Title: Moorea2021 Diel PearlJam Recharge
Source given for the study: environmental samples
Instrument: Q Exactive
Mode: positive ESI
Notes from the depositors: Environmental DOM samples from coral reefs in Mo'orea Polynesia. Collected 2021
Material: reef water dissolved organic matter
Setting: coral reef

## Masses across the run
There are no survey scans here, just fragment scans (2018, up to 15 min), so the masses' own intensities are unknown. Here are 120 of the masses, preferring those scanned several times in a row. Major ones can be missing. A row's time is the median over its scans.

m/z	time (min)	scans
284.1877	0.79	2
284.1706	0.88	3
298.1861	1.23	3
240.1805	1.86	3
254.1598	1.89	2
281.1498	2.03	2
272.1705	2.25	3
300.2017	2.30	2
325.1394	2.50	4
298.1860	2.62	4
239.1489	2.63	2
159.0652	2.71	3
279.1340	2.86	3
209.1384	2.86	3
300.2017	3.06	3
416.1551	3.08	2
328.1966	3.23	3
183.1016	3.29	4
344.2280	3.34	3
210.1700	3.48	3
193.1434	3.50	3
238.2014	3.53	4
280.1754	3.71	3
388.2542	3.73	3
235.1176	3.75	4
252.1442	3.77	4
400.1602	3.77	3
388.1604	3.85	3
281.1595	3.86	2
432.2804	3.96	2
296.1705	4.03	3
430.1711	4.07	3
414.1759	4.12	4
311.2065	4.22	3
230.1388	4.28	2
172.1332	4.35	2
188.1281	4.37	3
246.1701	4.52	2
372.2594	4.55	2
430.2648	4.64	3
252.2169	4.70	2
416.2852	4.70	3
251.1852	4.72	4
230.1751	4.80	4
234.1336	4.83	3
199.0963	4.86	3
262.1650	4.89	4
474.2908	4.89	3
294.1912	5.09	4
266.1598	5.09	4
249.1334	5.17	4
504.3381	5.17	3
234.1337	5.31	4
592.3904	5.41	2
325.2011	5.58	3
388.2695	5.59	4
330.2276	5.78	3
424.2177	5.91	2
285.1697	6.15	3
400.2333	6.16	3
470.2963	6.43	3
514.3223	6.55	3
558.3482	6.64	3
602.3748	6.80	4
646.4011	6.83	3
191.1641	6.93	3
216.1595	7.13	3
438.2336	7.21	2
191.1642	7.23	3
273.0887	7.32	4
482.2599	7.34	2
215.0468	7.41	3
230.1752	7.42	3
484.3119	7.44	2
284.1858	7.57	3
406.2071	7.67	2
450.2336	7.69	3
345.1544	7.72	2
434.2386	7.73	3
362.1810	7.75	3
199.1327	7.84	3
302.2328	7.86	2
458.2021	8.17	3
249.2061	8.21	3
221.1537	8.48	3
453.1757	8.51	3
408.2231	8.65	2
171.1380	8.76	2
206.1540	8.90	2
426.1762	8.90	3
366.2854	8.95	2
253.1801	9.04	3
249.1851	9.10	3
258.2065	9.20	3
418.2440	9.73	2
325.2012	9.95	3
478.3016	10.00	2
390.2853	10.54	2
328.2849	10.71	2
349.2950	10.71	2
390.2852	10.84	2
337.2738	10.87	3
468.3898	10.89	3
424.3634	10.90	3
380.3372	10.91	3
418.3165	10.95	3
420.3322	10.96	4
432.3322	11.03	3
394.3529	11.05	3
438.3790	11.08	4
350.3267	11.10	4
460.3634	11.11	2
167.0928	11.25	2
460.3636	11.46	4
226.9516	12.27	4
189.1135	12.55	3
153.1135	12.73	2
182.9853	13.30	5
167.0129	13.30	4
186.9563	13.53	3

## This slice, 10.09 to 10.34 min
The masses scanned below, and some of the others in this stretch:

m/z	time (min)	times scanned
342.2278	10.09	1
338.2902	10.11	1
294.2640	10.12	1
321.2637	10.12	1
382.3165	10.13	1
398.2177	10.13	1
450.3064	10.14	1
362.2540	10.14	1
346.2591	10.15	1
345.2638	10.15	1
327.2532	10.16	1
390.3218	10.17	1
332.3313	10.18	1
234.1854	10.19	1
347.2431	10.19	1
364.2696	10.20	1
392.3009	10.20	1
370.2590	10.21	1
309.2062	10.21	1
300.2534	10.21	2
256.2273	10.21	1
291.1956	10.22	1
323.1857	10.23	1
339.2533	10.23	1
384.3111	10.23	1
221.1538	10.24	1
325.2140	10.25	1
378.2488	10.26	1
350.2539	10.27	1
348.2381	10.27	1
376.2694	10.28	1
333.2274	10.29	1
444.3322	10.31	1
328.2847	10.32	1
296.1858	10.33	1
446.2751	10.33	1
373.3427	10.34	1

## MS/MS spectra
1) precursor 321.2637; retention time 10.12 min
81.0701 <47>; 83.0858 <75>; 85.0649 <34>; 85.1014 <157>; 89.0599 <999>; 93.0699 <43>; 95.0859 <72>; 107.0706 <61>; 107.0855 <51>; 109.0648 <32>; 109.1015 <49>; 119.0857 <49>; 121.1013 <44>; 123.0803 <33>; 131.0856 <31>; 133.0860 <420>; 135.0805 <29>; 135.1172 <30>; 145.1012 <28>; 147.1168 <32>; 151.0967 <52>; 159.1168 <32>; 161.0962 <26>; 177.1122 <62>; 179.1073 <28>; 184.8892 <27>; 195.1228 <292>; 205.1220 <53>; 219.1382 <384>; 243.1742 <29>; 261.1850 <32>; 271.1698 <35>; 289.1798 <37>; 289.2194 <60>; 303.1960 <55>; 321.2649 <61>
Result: [M+H]+ of C17H36O5; a weak lead is 2-[2-[2-(2-nonoxyethoxy)ethoxy]ethoxy]ethanol, CCCCCCCCCOCCOCCOCCOCCO or something close to it. Likely class: Organooxygen compounds.
Structure candidates for C17H36O5 [M+H]+, most likely first:
- 2-[2-[2-(2-nonoxyethoxy)ethoxy]ethoxy]ethanol, CCCCCCCCCOCCOCCOCCOCCO (20%)
- not listed (80%)

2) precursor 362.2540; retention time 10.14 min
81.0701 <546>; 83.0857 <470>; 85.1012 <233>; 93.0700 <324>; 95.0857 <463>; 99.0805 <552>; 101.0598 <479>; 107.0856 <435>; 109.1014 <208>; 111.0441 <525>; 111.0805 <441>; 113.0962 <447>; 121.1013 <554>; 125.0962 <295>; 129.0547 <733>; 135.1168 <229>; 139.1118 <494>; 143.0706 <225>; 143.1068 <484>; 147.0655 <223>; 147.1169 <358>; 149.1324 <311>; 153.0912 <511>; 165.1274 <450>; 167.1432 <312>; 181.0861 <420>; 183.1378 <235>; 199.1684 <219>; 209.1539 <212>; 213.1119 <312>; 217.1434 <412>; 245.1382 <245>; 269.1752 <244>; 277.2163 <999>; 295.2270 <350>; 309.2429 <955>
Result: Ion C18H36NO6+, likely [M+NH4]+ of C18H32O6; structure open. Likely class: Fatty Acyls. This scan alone may not settle the call.

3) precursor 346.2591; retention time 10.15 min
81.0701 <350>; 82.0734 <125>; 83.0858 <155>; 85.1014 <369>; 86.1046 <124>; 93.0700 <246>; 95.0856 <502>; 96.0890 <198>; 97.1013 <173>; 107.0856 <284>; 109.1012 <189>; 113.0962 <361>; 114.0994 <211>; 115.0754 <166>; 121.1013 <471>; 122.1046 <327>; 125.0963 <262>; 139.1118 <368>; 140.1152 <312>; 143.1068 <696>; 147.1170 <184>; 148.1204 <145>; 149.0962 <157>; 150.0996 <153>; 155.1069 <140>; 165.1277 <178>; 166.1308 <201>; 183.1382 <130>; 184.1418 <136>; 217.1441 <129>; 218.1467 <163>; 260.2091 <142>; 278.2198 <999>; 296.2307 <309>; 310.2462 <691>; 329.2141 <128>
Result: Ion C18H36NO5+, likely [M+NH4]+ of C18H32O5; structure open. This scan alone may not settle the call.

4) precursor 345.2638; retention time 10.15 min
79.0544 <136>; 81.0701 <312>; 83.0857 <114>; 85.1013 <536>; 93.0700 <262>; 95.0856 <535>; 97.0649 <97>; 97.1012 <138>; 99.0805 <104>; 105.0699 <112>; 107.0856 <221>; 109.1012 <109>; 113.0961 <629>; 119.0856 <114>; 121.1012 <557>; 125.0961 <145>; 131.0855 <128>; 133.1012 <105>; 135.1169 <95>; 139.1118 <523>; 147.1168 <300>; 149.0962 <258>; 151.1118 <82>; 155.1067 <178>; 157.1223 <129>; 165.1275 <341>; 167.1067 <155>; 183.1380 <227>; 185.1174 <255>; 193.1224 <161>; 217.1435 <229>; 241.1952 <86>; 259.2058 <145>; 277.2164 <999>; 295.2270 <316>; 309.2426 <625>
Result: Precursor loses 2 H2O to 309.2426. Peaks explained: 309.2426 C19H33O3+, 277.2164 C18H29O2+, 121.1012 C9H13+, 113.0961 C7H13O+, 95.0856 C7H11+, 85.1013 C6H13+. Tentatively the lipid FA 18:1;O3 methyl ester (C19H36O5, [M+H]+).

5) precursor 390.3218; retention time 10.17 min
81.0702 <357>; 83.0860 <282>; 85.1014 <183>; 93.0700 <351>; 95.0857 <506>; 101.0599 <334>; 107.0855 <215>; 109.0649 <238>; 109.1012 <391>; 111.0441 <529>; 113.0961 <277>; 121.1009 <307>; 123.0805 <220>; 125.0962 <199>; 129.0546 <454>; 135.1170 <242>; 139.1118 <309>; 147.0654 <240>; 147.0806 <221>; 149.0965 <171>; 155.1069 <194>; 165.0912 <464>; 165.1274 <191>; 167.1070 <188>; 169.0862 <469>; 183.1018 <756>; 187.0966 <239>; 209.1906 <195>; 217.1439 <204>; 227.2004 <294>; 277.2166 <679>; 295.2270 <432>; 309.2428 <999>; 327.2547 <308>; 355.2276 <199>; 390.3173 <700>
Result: Low-mass fragments fit 129.0546 C6H9O3+, 111.0441 C6H7O2+, 109.1012 C8H13+, 95.0857 C7H11+, 81.0702 C6H9+. Formula candidates: C21H44NO5+ 0.83.

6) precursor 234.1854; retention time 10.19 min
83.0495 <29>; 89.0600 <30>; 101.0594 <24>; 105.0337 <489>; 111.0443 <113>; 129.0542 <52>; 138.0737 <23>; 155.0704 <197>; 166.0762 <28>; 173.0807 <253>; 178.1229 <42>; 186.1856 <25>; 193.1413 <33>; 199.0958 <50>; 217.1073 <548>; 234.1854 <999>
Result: Ion formula probably C15H24NO+.

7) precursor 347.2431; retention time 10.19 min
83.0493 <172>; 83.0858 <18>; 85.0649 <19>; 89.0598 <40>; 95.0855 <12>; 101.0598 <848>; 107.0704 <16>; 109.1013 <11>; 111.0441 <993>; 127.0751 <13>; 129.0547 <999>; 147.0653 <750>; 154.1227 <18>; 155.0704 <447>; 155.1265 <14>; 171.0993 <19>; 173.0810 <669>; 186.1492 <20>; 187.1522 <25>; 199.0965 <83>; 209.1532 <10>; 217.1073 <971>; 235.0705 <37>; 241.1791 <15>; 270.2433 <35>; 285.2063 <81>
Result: [M+H]+ of C18H34O6; a weak lead is 6-O-[2-(2-hydroxyethoxy)ethyl] 1-O-octyl hexanedioate, CCCCCCCCOC(=O)CCCCC(=O)OCCOCCO or something close to it. Likely class: Fatty Acyls.
Structure candidates for C18H34O6 [M+H]+, most likely first:
- 6-O-[2-(2-hydroxyethoxy)ethyl] 1-O-octyl hexanedioate, CCCCCCCCOC(=O)CCCCC(=O)OCCOCCO (27%)
- not listed (73%)

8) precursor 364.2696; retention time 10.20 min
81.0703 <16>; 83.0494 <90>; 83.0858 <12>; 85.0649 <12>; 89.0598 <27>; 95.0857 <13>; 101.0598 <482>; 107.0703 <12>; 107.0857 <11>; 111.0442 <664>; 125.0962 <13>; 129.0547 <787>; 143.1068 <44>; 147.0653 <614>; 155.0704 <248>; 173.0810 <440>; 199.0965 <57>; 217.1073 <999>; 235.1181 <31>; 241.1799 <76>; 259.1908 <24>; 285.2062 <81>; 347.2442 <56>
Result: Comes out with scan 7, and together they fit one molecule, C18H34O6, as [M+H]+ there and [M+NH4]+ here. So this ion is probably C18H38NO6+.

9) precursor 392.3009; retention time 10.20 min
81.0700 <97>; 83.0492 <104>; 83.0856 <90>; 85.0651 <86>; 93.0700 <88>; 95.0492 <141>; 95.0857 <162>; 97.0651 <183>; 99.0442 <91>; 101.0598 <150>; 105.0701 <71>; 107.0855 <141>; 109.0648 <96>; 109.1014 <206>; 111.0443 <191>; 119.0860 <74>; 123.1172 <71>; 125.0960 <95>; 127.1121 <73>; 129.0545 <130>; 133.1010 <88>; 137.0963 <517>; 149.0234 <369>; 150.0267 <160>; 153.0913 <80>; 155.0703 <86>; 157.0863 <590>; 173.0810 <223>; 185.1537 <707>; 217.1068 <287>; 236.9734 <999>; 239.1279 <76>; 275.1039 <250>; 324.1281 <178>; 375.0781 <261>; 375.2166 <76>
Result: Ion C20H42NO6+, likely [M+NH4]+ of C20H38O6; structure open. This scan alone may not settle the call.

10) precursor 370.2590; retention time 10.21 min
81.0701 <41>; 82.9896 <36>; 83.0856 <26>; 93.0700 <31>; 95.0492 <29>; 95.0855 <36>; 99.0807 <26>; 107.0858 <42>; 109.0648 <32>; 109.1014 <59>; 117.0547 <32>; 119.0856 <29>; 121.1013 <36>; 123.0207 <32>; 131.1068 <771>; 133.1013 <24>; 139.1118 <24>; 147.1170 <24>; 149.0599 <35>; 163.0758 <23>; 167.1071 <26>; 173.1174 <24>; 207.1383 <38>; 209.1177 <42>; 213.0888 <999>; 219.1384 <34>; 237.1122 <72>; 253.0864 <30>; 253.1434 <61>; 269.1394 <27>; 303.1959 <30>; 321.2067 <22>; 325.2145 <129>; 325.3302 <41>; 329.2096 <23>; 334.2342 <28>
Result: Ion formula probably C20H36NO5+.

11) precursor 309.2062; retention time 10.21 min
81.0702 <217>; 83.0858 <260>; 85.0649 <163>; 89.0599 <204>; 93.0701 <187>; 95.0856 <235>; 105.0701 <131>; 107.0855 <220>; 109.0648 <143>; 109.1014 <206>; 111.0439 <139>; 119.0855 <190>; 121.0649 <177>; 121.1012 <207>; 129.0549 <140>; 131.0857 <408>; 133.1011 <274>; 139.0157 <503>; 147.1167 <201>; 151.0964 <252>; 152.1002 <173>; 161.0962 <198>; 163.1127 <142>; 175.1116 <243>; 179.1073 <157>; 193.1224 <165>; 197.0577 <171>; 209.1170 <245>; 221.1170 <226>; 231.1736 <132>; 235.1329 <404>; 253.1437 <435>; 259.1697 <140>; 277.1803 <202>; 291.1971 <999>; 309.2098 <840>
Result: Precursor loses CH4O to 277.1803, C4H8 to 253.1437. Low-mass fragments fit 133.1011 C10H13+, 131.0857 C10H11+, 107.0855 C8H11+, 95.0856 C7H11+, 83.0858 C6H11+.

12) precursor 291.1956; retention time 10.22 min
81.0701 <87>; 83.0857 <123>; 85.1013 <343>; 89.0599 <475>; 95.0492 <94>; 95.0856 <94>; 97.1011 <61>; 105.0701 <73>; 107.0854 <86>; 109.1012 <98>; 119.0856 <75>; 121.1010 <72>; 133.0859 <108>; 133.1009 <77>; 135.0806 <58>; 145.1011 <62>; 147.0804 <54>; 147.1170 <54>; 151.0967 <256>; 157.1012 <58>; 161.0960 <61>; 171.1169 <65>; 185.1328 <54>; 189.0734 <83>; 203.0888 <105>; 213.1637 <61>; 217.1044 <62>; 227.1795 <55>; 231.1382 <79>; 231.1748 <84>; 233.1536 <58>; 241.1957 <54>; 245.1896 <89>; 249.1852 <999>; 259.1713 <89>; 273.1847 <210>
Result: Precursor loses H2O to 273.1847, C2H2O to 249.1852. Assigned ions: 273.1847 C18H25O2+, 249.1852 C16H25O2+, 85.1013 C6H13+. Ion C18H27O3+, likely [M+H]+ of C18H26O3; structure open.

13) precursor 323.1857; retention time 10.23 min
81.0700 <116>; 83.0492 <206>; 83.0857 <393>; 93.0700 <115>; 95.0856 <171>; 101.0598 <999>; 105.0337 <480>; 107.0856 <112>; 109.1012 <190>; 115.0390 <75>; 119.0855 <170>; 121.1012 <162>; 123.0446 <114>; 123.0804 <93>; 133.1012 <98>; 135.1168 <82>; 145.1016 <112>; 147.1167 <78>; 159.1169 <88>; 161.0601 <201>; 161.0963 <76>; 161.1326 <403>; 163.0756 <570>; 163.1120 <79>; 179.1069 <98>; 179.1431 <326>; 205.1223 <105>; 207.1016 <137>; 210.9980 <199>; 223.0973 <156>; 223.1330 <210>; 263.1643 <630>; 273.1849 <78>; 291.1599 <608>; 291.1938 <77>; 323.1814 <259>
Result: Precursor loses CH4O to 291.1599, C2H4O2 to 263.1643, C6H10O5 to 161.1326. Fragments: 291.1599 C17H23O4+, 263.1643 C16H23O3+, 163.0756 C10H11O2+, 101.0598 C5H9O2+. Ion formula probably C18H27O5+.

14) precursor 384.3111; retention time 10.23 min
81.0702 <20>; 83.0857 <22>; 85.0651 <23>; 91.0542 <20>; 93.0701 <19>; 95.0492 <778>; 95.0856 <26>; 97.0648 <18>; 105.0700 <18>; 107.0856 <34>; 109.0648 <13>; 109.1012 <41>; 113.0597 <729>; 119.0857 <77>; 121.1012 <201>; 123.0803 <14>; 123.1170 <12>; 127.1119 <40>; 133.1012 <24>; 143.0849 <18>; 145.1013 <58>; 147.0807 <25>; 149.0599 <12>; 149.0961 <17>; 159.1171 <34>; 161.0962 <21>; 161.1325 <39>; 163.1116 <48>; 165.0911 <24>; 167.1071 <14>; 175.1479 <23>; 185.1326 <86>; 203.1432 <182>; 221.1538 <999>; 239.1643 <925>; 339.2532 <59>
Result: Ion formula probably C22H42NO4+. This spectrum alone may not be enough to confirm it.

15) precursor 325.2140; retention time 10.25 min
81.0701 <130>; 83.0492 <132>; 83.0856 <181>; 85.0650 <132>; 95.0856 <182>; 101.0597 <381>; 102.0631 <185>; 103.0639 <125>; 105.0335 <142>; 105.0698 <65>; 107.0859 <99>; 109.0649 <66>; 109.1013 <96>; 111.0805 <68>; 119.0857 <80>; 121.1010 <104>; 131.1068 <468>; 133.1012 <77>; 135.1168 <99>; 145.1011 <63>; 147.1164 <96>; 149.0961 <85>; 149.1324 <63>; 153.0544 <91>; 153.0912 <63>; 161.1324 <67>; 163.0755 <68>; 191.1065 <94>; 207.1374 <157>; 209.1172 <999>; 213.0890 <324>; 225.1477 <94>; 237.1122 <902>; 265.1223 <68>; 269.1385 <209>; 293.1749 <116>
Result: Ion formula probably C15H34O5P+. This scan alone may not settle the call.

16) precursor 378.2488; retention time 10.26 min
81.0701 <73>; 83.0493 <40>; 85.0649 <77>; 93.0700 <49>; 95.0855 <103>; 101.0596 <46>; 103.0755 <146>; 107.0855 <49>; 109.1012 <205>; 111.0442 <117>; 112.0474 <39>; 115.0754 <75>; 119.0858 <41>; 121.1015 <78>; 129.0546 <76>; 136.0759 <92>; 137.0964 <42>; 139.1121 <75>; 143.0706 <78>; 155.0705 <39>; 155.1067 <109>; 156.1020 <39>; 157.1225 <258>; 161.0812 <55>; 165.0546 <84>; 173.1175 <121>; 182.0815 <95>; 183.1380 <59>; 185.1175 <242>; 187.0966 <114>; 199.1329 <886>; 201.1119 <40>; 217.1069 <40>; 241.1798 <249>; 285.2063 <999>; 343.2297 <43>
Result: Assigned ions: 285.2063 C16H29O4+, 241.1798 C14H25O3+, 199.1329 C11H19O3+, 185.1175 C10H17O3+, 157.1225 C9H17O2+, 109.1012 C8H13+. Ion C18H36NO7+, likely [M+NH4]+ of C18H32O7; structure open.

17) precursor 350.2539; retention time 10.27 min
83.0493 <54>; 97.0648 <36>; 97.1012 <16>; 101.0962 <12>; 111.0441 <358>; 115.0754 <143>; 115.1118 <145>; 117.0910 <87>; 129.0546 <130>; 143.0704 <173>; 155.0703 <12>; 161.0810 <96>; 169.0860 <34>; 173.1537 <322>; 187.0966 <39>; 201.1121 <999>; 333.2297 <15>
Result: Ion C17H36NO6+, likely [M+NH4]+ of C17H32O6; structure open.

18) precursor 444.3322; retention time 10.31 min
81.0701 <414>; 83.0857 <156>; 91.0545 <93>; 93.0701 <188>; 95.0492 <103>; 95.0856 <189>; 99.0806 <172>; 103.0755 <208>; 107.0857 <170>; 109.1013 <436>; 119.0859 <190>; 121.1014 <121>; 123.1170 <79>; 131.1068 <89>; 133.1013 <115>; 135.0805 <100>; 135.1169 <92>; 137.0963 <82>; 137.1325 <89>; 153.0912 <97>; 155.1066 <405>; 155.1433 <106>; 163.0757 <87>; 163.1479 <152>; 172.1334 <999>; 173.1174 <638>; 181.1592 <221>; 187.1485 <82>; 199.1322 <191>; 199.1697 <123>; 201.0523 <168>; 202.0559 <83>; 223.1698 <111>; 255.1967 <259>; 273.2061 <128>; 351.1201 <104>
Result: Ion formula probably C24H46NO6+.

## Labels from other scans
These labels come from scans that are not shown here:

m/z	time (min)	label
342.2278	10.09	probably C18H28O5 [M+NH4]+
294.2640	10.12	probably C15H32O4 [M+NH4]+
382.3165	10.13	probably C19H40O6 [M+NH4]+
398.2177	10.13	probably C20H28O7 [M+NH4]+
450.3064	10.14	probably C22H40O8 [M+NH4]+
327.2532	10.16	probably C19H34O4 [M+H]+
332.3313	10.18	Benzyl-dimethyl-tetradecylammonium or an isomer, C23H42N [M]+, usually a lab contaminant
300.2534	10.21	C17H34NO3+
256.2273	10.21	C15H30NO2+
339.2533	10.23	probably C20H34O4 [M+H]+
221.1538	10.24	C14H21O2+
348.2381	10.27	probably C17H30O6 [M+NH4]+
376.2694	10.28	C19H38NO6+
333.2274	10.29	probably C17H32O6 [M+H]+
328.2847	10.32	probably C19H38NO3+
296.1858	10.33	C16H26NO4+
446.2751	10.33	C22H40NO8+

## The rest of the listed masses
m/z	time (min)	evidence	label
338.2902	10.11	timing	probably [M+NH4]+ of the molecule that gives 321.2637 (C17H36O5), usually a lab contaminant
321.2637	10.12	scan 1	tentatively 2-[2-[2-(2-nonoxyethoxy)ethoxy]ethoxy]ethanol or an isomer, C17H36O5 [M+H]+, usually a lab contaminant
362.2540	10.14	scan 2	probably C18H32O6 [M+NH4]+
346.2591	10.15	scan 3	probably C18H32O5 [M+NH4]+
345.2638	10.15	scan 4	tentatively FA 18:1;O3 methyl ester, C19H36O5 [M+H]+
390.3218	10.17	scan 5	unknown
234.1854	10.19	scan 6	tentatively C15H24NO+
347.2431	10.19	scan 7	tentatively 6-O-[2-(2-hydroxyethoxy)ethyl] 1-O-octyl hexanedioate or an isomer, C18H34O6 [M+H]+
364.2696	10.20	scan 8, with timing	probably [M+NH4]+ of the molecule that gives 347.2431 (C18H34O6)
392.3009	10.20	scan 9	probably C20H38O6 [M+NH4]+
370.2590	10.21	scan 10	tentatively C20H36NO5+
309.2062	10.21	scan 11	unknown
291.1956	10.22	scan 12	probably C18H26O3 [M+H]+
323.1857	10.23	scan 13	tentatively C18H27O5+
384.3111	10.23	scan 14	tentatively C22H42NO4+
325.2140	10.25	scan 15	tentatively C15H34O5P+
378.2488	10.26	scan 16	probably C18H32O7 [M+NH4]+
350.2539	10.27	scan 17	probably C17H32O6 [M+NH4]+
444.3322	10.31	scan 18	tentatively C24H46NO6+
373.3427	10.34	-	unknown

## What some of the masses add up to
- At 10.12 min, 2 masses probably come from one molecule, tentatively 2-[2-[2-(2-nonoxyethoxy)ethoxy]ethoxy]ethanol or an isomer (C17H36O5), usually a lab contaminant: 321.2637 [M+H]+ and 338.2902 [M+NH4]+.
- At 10.19 min, 2 masses probably come from one molecule, tentatively 6-O-[2-(2-hydroxyethoxy)ethyl] 1-O-octyl hexanedioate or an isomer (C18H34O6): 347.2431 [M+H]+ and 364.2696 [M+NH4]+.